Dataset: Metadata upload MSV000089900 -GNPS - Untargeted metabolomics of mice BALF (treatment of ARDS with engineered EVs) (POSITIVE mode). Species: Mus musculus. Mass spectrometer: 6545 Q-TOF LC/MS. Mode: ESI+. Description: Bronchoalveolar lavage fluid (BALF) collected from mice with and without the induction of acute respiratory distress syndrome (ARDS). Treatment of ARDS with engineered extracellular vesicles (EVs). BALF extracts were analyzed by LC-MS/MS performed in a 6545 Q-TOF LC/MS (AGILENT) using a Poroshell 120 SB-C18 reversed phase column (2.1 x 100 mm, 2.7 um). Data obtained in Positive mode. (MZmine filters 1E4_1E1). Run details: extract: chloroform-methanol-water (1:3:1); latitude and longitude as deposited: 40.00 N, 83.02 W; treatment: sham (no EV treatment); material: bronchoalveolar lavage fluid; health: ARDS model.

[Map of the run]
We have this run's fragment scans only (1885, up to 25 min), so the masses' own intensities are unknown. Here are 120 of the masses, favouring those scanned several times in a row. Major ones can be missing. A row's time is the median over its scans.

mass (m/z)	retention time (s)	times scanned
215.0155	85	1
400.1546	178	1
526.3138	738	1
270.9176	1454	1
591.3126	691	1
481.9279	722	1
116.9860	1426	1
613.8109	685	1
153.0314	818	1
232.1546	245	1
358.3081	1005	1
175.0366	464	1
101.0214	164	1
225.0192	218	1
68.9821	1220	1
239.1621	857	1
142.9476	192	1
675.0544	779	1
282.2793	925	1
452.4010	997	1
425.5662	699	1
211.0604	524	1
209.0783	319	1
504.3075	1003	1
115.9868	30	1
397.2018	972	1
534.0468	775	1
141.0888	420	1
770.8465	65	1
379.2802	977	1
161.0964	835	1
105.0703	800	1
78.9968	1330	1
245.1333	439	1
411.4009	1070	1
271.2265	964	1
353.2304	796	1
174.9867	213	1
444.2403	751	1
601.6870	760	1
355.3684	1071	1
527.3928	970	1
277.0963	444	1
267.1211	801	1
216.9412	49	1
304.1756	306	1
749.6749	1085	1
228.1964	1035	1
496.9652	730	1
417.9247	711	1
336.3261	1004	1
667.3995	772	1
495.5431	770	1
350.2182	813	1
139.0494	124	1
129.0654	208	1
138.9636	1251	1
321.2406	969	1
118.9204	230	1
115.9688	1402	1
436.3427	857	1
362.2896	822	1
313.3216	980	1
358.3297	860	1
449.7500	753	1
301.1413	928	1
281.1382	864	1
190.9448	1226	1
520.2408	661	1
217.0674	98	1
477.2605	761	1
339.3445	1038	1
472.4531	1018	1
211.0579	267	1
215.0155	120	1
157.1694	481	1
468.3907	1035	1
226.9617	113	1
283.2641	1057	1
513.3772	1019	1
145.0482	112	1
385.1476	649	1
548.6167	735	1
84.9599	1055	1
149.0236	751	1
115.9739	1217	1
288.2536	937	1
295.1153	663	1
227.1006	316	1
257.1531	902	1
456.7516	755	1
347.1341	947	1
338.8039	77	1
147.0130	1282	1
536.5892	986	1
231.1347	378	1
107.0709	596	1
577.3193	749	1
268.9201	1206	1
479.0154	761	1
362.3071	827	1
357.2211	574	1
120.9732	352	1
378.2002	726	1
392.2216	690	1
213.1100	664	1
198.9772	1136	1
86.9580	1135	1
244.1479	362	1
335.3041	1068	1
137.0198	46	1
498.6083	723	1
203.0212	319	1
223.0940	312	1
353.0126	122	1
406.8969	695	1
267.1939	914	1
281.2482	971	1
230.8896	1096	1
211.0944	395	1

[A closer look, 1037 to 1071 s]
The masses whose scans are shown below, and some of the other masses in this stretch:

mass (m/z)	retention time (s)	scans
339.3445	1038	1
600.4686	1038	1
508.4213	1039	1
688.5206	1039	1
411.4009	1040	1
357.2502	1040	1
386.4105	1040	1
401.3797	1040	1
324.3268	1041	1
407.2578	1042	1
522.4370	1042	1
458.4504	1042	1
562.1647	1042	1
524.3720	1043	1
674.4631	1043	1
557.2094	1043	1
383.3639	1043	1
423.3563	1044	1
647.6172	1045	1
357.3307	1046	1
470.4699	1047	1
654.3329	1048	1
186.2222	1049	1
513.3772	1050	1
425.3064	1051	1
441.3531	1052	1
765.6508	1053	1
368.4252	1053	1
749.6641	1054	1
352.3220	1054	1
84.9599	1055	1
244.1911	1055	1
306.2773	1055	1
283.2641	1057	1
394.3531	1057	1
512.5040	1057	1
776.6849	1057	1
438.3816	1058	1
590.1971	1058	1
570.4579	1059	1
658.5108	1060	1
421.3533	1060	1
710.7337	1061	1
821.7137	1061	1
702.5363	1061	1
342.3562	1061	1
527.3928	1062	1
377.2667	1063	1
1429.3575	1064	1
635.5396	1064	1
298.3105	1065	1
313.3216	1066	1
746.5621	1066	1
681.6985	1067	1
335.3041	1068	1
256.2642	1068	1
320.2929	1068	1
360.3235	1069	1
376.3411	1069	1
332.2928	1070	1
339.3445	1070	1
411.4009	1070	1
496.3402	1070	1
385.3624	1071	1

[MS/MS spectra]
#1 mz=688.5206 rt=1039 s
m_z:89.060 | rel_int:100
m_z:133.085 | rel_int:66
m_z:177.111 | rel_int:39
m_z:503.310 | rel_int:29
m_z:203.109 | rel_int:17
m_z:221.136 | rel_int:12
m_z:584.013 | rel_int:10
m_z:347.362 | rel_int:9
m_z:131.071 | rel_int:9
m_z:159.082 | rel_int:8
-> C34H74NO12+; most likely C34H70O12 as [M+NH4]+. No structure assigned.
Ranked candidates for C34H70O12 [M+NH4]+: CCCCCCCCCCCCOCCOCCOCCOCCOCCOCCOCCOCCOCCOCCOCCO, p=36% | CCCCCCCCCCC(C)OCCOCCOCCOCCOCCOCCOCCOCCOCCOCCOCCO (in silico), p=4% | other, p=60%
Fragment ions: 503.310 = C22H47O12+ | 221.136 = C10H21O5+ | 177.111 = C8H17O4+ | 133.085 = C6H13O3+ | 131.071 = C6H11O3+ | 89.060 = C4H9O2+

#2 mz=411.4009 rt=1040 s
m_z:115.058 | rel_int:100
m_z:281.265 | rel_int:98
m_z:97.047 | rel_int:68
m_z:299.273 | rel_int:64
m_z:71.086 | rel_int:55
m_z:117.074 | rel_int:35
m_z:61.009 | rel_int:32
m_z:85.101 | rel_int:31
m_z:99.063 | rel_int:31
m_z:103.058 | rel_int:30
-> No confident formula. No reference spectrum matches.

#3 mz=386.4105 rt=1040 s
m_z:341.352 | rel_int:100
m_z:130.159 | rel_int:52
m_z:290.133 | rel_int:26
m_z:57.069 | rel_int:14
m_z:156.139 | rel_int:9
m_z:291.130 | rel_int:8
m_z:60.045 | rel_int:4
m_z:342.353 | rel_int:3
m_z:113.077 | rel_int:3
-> Neutral losses: C2H7N to 341.352. Formula candidates: C23H52N3O+, score 0.29. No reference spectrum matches.

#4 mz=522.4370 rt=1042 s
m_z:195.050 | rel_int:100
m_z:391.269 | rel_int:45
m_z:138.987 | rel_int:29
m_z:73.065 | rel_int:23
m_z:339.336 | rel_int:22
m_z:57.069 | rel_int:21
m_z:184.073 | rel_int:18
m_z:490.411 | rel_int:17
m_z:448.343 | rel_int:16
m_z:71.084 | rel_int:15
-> Neutral losses: CH4O to 490.411. No confident formula. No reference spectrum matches.

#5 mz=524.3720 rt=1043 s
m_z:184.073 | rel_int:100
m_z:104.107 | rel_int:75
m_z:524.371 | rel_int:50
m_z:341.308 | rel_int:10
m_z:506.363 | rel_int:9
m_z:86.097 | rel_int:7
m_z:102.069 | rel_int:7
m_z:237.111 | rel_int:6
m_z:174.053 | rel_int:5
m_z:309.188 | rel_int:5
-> Lipid: LPC 18:0 (C26H54NO7P, [M+H]+).
Fragment ions: 524.371 = C26H55NO7P+ (precursor) | 506.363 = C26H53NO6P+ | 237.111 = C13H17O4+ | 104.107 = C5H14NO+ | 86.097 = C5H12N+

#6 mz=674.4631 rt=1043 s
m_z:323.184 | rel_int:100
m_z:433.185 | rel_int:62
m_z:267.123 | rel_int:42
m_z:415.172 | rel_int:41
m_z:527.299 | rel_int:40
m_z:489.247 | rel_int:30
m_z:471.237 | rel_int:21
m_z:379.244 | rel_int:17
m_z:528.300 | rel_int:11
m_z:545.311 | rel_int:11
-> Ion formula probably C39H64NO8+.
Ranked candidates for C39H60O8 [M+NH4]+: CC(C)(C)c1cc(CCC(=O)OCC(CO)(CO)COC(=O)CCc2cc(C(C)(C)C)c(O)c(C(C)(C)C)c2)cc(C(C)(C)C)c1O, p=47% | other, p=53%
Fragment ions: 545.311 = C31H45O8+ | 489.247 = C27H37O8+ | 433.185 = C23H29O8+ | 379.244 = C22H35O5+ | 323.184 = C18H27O5+ | 267.123 = C14H19O5+

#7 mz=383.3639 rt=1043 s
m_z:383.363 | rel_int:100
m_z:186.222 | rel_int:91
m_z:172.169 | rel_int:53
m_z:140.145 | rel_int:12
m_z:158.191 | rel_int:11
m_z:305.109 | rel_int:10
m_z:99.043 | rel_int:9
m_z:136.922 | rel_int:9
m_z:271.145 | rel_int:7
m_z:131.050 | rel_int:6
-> C23H47N2O2+; most likely C23H46N2O2 as [M+H]+. No structure assigned. A better scan would help confirm this.
Fragment ions: 383.363 = C23H47N2O2+ (precursor) | 186.222 = C12H28N+ | 172.169 = C10H22NO+ | 158.191 = C10H24N+ | 99.043 = C5H7O2+

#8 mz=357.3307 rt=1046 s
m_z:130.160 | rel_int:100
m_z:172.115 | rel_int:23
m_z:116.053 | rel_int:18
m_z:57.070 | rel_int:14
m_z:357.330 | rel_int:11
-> C21H45N2S+; most likely C21H44N2S as [M+H]+. No structure assigned.
Ranked candidates for C21H44N2S [M+H]+: CCCCCCCCCCCCNC(=S)N(CCCC)CCCC (in silico), p=22% | other, p=78%
Fragment ions: 357.330 = C21H45N2S+ (precursor) | 172.115 = C9H18NS+ | 130.160 = C8H20N+ | 116.053 = C5H10NS+ | 57.070 = C4H9+

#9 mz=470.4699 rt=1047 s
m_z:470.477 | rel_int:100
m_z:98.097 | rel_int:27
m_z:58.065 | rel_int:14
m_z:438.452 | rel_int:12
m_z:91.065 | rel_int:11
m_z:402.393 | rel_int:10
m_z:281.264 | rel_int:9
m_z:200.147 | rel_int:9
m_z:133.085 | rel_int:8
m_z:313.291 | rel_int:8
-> No confident formula. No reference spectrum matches.

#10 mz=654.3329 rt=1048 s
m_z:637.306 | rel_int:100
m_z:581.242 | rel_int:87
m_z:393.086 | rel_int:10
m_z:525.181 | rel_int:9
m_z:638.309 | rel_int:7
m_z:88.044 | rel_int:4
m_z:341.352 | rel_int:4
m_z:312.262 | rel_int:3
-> [M+NH4]+ of C33H50O8P2; best candidate, uncertain: CC(C)(C)c1ccc(OP2(=O)OCC3(CO2)COP(=O)(Oc2ccc(C(C)(C)C)cc2C(C)(C)C)OC3)c(C(C)(C)C)c1. A better scan would help confirm this.
Ranked candidates for C33H50O8P2 [M+NH4]+: CC(C)(C)c1ccc(OP2(=O)OCC3(CO2)COP(=O)(Oc2ccc(C(C)(C)C)cc2C(C)(C)C)OC3)c(C(C)(C)C)c1, p=56% | other, p=44%
Fragment ions: 637.306 = C33H51O8P2+ | 581.242 = C29H43O8P2+ | 525.181 = C25H35O8P2+ | 393.086 = C15H23O8P2+

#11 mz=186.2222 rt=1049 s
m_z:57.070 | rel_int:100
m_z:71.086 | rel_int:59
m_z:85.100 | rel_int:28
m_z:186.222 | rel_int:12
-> Ion formula C12H28N+; adduct and structure open.
Fragment ions: 186.222 = C12H28N+ (precursor) | 85.100 = C6H13+ | 71.086 = C5H11+ | 57.070 = C4H9+

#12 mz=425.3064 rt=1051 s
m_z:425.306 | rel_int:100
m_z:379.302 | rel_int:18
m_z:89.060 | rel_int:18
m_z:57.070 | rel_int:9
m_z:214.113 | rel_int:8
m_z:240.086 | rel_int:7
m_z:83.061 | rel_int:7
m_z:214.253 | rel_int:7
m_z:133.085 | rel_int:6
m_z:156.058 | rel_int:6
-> Neutral losses: CH2O2 to 379.302. No confident formula. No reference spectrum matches.

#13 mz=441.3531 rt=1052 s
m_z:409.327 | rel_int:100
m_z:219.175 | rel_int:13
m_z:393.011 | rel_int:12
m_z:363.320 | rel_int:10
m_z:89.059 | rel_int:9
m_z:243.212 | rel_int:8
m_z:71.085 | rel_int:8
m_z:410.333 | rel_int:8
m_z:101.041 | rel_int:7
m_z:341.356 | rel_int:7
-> Neutral losses: CH4O to 409.327. No confident formula. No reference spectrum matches.

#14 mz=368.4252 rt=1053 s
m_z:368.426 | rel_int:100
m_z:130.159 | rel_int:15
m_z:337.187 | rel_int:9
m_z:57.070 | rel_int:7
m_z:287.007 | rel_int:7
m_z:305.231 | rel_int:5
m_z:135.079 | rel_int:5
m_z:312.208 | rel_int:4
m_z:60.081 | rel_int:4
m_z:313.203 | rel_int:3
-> No confident formula. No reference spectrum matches.

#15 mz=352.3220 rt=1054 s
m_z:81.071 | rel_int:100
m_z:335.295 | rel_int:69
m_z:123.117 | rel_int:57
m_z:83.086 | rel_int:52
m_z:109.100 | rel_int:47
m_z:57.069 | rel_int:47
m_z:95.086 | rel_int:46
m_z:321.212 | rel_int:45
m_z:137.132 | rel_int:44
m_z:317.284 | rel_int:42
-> C22H42NO2+; most likely C22H38O2 as [M+NH4]+. No structure assigned.
Fragment ions: 335.295 = C22H39O2+ | 317.284 = C22H37O+ | 137.132 = C10H17+ | 123.117 = C9H15+ | 109.100 = C8H13+ | 95.086 = C7H11+ | 83.086 = C6H11+ | 81.071 = C6H9+ | 57.069 = C4H9+

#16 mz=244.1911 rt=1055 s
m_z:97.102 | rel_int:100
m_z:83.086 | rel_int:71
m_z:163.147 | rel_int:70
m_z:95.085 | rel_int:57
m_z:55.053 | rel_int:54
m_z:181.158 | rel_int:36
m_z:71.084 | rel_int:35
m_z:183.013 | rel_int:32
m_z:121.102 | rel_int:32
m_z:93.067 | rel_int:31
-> Ion formula C13H26NO3+; adduct and structure open.
Fragment ions: 181.158 = C12H21O+ | 163.147 = C12H19+ | 121.102 = C9H13+ | 97.102 = C7H13+ | 95.085 = C7H11+ | 83.086 = C6H11+ | 71.084 = C5H11+ | 55.053 = C4H7+

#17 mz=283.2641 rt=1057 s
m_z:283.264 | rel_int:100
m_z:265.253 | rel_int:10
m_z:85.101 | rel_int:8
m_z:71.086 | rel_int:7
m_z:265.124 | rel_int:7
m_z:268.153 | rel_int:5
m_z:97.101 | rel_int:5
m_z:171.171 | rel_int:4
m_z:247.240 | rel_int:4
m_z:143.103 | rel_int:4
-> Ion formula C18H35O2+; adduct and structure open.

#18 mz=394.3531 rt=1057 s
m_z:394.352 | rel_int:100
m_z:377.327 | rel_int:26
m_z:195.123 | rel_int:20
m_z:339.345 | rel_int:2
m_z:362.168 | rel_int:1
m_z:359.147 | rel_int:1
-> C21H48NO5+; most likely C21H44O5 as [M+NH4]+. No structure assigned. A better scan would help confirm this.
Ranked candidates for C21H44O5 [M+NH4]+: 2-[2-[2-(2-tridecoxyethoxy)ethoxy]ethoxy]ethanol, CCCCCCCCCCCCCOCCOCCOCCOCCO, p=12% | 2-[2-[2-(2-tridecan-7-yloxyethoxy)ethoxy]ethoxy]ethanol, CCCCCCC(CCCCCC)OCCOCCOCCOCCO, p=6% | CCCCCCCCCCCC(C)OCCOCCOCCOCCO (in silico), p=4% | other, p=78%
Fragment ions: 394.352 = C21H48NO5+ (precursor) | 377.327 = C21H45O5+ | 195.123 = C8H19O5+

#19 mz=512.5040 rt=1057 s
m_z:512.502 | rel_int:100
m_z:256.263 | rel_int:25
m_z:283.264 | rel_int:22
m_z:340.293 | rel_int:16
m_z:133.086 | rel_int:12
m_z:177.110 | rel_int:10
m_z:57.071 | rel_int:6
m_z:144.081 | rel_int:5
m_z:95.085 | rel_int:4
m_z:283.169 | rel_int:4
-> Ion formula probably C32H66NO3+. A better scan would help confirm this.
Fragment ions: 512.502 = C32H66NO3+ (precursor) | 283.264 = C18H35O2+ | 256.263 = C16H34NO+ | 95.085 = C7H11+ | 57.071 = C4H9+

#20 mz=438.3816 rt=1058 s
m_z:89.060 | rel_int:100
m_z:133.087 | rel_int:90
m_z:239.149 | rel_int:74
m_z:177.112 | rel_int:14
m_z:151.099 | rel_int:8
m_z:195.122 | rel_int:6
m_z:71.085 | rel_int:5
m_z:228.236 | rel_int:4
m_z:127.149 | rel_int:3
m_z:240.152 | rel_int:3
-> C23H52NO6+; most likely C23H48O6 as [M+NH4]+. No structure assigned. Likely class: Organooxygen compounds. A better scan would help confirm this.
Ranked candidates for C23H48O6 [M+NH4]+: 2-[2-[2-[2-(2-tridecoxyethoxy)ethoxy]ethoxy]ethoxy]ethanol, CCCCCCCCCCCCCOCCOCCOCCOCCOCCO, p=17% | CCCCCCCCCCCC(C)OCCOCCOCCOCCOCCO (in silico), p=4% | other, p=79%
Fragment ions: 239.149 = C10H23O6+ | 195.122 = C8H19O5+ | 71.085 = C5H11+

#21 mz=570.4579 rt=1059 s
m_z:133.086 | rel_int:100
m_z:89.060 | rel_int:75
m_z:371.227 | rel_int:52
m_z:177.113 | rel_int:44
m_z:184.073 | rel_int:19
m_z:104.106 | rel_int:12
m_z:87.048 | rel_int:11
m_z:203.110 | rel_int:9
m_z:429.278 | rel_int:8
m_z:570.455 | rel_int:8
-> C29H64NO9+; most likely C29H60O9 as [M+NH4]+. No structure assigned.
Ranked candidates for C29H60O9 [M+NH4]+: CCCCCCCCCCCC(C)OCCOCCOCCOCCOCCOCCOCCOCCO, p=26% | CCCCCCCCCCCCCOCCOCCOCCOCCOCCOCCOCCOCCO, p=14% | CCCCCCCCCCC(CC)OCCOCCOCCOCCOCCOCCOCCOCCO (in silico), p=4% | CCCCCCC(CCCCCC)OCCOCCOCCOCCOCCOCCOCCOCCO (in silico), p=3% | other, p=53%
Fragment ions: 570.455 = C29H64NO9+ (precursor) | 371.227 = C16H35O9+ | 177.113 = C8H17O4+ | 133.086 = C6H13O3+ | 89.060 = C4H9O2+

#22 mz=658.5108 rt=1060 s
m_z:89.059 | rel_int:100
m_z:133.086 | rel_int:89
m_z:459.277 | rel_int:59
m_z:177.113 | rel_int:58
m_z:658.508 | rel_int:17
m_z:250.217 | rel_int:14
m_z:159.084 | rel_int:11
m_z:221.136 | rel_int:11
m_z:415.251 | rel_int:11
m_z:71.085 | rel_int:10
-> C33H72NO11+; most likely C33H68O11 as [M+NH4]+. No structure assigned.
Ranked candidates for C33H68O11 [M+NH4]+: C13-Alcohol-10-ethoxylate, CCCCCCCCCCCCCOCCOCCOCCOCCOCCOCCOCCOCCOCCOCCO, p=20% | other, p=80%
Fragment ions: 658.508 = C33H72NO11+ (precursor) | 459.277 = C20H43O11+ | 415.251 = C18H39O10+ | 250.217 = C16H28NO+ | 221.136 = C10H21O5+ | 177.113 = C8H17O4+ | 133.086 = C6H13O3+ | 89.059 = C4H9O2+ | 71.085 = C5H11+

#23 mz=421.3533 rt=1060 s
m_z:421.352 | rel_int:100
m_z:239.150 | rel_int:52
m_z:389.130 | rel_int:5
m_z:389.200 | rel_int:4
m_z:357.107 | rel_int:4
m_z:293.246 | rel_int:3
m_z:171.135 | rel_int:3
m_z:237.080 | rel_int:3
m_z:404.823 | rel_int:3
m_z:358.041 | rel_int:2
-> Comes out with scan 20, and together they fit one molecule, C23H48O6, as [M+NH4]+ there and [M+H]+ here. The ion is then C23H49O6+.
Fragment ions: 421.352 = C23H49O6+ (precursor) | 239.150 = C10H23O6+

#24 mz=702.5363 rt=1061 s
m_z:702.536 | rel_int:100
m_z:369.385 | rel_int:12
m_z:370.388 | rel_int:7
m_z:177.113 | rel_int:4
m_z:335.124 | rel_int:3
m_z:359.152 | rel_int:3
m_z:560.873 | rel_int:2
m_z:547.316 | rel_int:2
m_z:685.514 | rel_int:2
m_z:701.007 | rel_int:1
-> Ion formula probably C35H76NO12+. A better scan would help confirm this.

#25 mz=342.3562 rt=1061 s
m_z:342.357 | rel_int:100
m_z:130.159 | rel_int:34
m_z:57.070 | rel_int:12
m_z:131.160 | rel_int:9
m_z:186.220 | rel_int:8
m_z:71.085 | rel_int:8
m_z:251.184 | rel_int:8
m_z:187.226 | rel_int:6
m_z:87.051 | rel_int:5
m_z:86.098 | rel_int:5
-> No confident formula. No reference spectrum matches.

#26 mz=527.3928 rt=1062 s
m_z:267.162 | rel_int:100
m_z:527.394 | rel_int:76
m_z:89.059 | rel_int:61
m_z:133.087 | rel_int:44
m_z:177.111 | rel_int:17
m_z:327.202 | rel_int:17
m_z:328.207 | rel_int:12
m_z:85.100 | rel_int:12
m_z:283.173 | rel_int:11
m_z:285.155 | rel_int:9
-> No confident formula. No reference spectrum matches.

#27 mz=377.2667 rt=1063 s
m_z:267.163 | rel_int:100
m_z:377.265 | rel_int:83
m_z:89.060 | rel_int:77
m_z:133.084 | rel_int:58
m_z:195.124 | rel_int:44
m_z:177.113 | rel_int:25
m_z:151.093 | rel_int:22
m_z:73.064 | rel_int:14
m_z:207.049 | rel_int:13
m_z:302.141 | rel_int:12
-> Ion formula C21H38NaO4+; adduct and structure open. Another ion of the same compound would help confirm this.

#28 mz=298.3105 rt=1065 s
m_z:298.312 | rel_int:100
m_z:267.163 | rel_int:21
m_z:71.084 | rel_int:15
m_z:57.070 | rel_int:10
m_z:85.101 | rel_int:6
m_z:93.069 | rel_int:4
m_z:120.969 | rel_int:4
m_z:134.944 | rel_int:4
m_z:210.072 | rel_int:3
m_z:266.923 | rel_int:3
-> Ion formula probably C19H40NO+.

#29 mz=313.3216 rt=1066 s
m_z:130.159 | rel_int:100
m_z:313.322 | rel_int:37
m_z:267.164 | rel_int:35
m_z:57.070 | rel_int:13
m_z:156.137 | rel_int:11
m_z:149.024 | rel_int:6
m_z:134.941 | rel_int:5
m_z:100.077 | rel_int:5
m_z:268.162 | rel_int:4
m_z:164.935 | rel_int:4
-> C19H41N2O+; most likely C19H40N2O as [M+H]+. No structure assigned.
Ranked candidates for C19H40N2O [M+H]+: 1,1-dibutyl-3-decylurea, CCCCCCCCCCNC(=O)N(CCCC)CCCC, p=28% | other, p=72%
Fragment ions: 313.322 = C19H41N2O+ (precursor) | 156.137 = C9H18NO+ | 130.159 = C8H20N+ | 100.077 = C5H10NO+ | 57.070 = C4H9+

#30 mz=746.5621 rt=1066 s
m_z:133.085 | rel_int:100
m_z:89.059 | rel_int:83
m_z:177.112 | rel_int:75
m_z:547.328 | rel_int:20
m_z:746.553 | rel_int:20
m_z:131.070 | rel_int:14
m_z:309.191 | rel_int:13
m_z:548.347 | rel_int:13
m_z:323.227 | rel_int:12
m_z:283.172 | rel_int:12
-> C37H80NO13+; most likely C37H76O13 as [M+NH4]+. No structure assigned.
Ranked candidates for C37H76O13 [M+NH4]+: CCCCCCCCCCCCCOCCOCCOCCOCCOCCOCCOCCOCCOCCOCCOCCOCCO, p=31% | CC(C)CCCCCCCCCCOCCOCCOCCOCCOCCOCCOCCOCCOCCOCCOCCOCCO, p=4% | other, p=65%
Fragment ions: 746.553 = C37H80NO13+ (precursor) | 547.328 = C24H51O13+ | 309.191 = C14H29O7+ | 177.112 = C8H17O4+ | 133.085 = C6H13O3+ | 131.070 = C6H11O3+ | 89.059 = C4H9O2+

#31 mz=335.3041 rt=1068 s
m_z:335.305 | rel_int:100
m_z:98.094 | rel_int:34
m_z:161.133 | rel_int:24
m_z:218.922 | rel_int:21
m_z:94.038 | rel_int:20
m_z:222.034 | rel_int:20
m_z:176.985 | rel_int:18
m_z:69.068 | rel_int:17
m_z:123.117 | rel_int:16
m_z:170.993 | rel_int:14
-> Comes out with scan 29, and together they fit one molecule, C19H40N2O, as [M+H]+ there and [M+Na]+ here. That would make the ion C19H40N2NaO+.

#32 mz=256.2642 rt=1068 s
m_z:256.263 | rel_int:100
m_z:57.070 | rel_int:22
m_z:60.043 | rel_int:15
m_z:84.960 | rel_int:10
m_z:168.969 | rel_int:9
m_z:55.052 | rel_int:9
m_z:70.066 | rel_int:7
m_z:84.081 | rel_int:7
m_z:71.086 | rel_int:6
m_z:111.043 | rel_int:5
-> C16H34NO+; most likely C16H33NO as [M+H]+. No structure assigned.
Fragment ions: 256.263 = C16H34NO+ (precursor) | 84.081 = C5H10N+ | 71.086 = C5H11+ | 70.066 = C4H8N+ | 60.043 = C2H6NO+ | 57.070 = C4H9+

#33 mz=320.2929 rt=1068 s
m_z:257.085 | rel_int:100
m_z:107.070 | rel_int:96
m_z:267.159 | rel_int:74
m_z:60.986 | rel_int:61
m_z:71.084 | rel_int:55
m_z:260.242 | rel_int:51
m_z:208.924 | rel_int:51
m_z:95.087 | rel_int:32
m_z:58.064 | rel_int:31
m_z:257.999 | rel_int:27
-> Ion formula probably C19H39NNaO+. Another ion of the same compound would help confirm this. Some main peaks are unassigned, so the spectrum may be mixed.

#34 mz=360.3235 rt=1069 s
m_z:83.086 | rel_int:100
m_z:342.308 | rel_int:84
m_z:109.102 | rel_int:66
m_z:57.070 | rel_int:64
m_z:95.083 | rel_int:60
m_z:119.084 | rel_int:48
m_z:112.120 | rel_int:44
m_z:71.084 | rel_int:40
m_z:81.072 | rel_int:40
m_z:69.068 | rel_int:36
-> No confident formula. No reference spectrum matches.

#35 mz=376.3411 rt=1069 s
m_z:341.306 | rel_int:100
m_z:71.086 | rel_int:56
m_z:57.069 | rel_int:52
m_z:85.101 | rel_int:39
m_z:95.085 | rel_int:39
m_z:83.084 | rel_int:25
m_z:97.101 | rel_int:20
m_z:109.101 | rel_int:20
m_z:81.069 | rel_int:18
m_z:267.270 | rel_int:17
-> Level 3: C21H42O4 | [M+NH4]+ | MG 18:0 or isomer. Branching and the place of the chain on the backbone are not determined.
Fragment ions: 341.306 = C21H41O3+ | 267.270 = C18H35O+ | 109.101 = C8H13+ | 97.101 = C7H13+ | 95.085 = C7H11+ | 85.101 = C6H13+ | 83.084 = C6H11+ | 81.069 = C6H9+ | 71.086 = C5H11+

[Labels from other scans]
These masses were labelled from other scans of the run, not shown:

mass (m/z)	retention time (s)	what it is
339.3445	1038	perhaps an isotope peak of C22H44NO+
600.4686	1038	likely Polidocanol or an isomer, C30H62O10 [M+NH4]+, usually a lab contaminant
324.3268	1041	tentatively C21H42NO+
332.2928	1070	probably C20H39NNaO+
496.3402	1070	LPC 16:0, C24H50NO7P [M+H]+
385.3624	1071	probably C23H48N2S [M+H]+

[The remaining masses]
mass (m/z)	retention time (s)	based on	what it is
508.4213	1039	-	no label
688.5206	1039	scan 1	probably C34H70O12 [M+NH4]+
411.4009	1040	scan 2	no label
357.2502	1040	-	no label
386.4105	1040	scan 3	no label
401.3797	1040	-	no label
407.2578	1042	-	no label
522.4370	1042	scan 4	no label
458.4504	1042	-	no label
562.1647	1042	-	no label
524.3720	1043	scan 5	LPC 18:0, C26H54NO7P [M+H]+
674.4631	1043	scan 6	tentatively C39H64NO8+
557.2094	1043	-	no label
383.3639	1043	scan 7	probably C23H46N2O2 [M+H]+
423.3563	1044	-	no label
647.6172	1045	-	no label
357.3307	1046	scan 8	probably C21H44N2S [M+H]+
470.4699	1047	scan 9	no label
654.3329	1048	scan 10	tentatively CC(C)(C)c1ccc(OP2(=O)OCC3(CO2)COP(=O)(Oc2ccc(C(C)(C)C)cc2C(C)(C)C)OC3)c(C(C)(C)C)c1, C33H50O8P2 [M+NH4]+, usually a lab contaminant
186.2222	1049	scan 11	C12H28N+
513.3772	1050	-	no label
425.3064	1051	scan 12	no label
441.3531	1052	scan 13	no label
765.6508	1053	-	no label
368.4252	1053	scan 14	no label
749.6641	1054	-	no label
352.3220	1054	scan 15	probably C22H38O2 [M+NH4]+
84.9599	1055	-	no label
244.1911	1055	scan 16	C13H26NO3+
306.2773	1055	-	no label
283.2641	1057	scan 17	probably C18H35O2+
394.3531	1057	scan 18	probably C21H44O5 [M+NH4]+
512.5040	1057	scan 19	tentatively C32H66NO3+
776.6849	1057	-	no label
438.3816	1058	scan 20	probably C23H48O6 [M+NH4]+
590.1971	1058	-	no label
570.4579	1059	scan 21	probably C29H60O9 [M+NH4]+
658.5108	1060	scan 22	probably C33H68O11 [M+NH4]+
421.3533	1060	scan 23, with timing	probably [M+H]+ of the molecule that gives 438.3816 (C23H48O6)
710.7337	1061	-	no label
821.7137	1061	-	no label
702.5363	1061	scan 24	tentatively C35H76NO12+
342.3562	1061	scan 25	no label
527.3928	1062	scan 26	no label
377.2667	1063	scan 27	probably C21H38NaO4+
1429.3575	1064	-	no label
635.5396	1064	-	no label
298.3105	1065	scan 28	tentatively C19H40NO+
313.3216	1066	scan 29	probably C19H40N2O [M+H]+
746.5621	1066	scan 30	probably C37H76O13 [M+NH4]+
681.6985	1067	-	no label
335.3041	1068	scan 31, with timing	probably [M+Na]+ of the molecule that gives 313.3216 (C19H40N2O)
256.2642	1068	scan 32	probably C16H33NO [M+H]+
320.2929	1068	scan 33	tentatively C19H39NNaO+ (the spectrum may be mixed)
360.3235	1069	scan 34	no label
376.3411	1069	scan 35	tentatively MG 18:0 or an isomer, C21H42O4 [M+NH4]+
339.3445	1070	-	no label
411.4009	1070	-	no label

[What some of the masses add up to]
- At 1058 s, 2 masses probably come from one molecule, C23H48O6: 438.3816 [M+NH4]+ and 421.3533 [M+H]+.
- At 1066 s, 2 masses probably come from one molecule, C19H40N2O: 313.3216 [M+H]+ and 335.3041 [M+Na]+.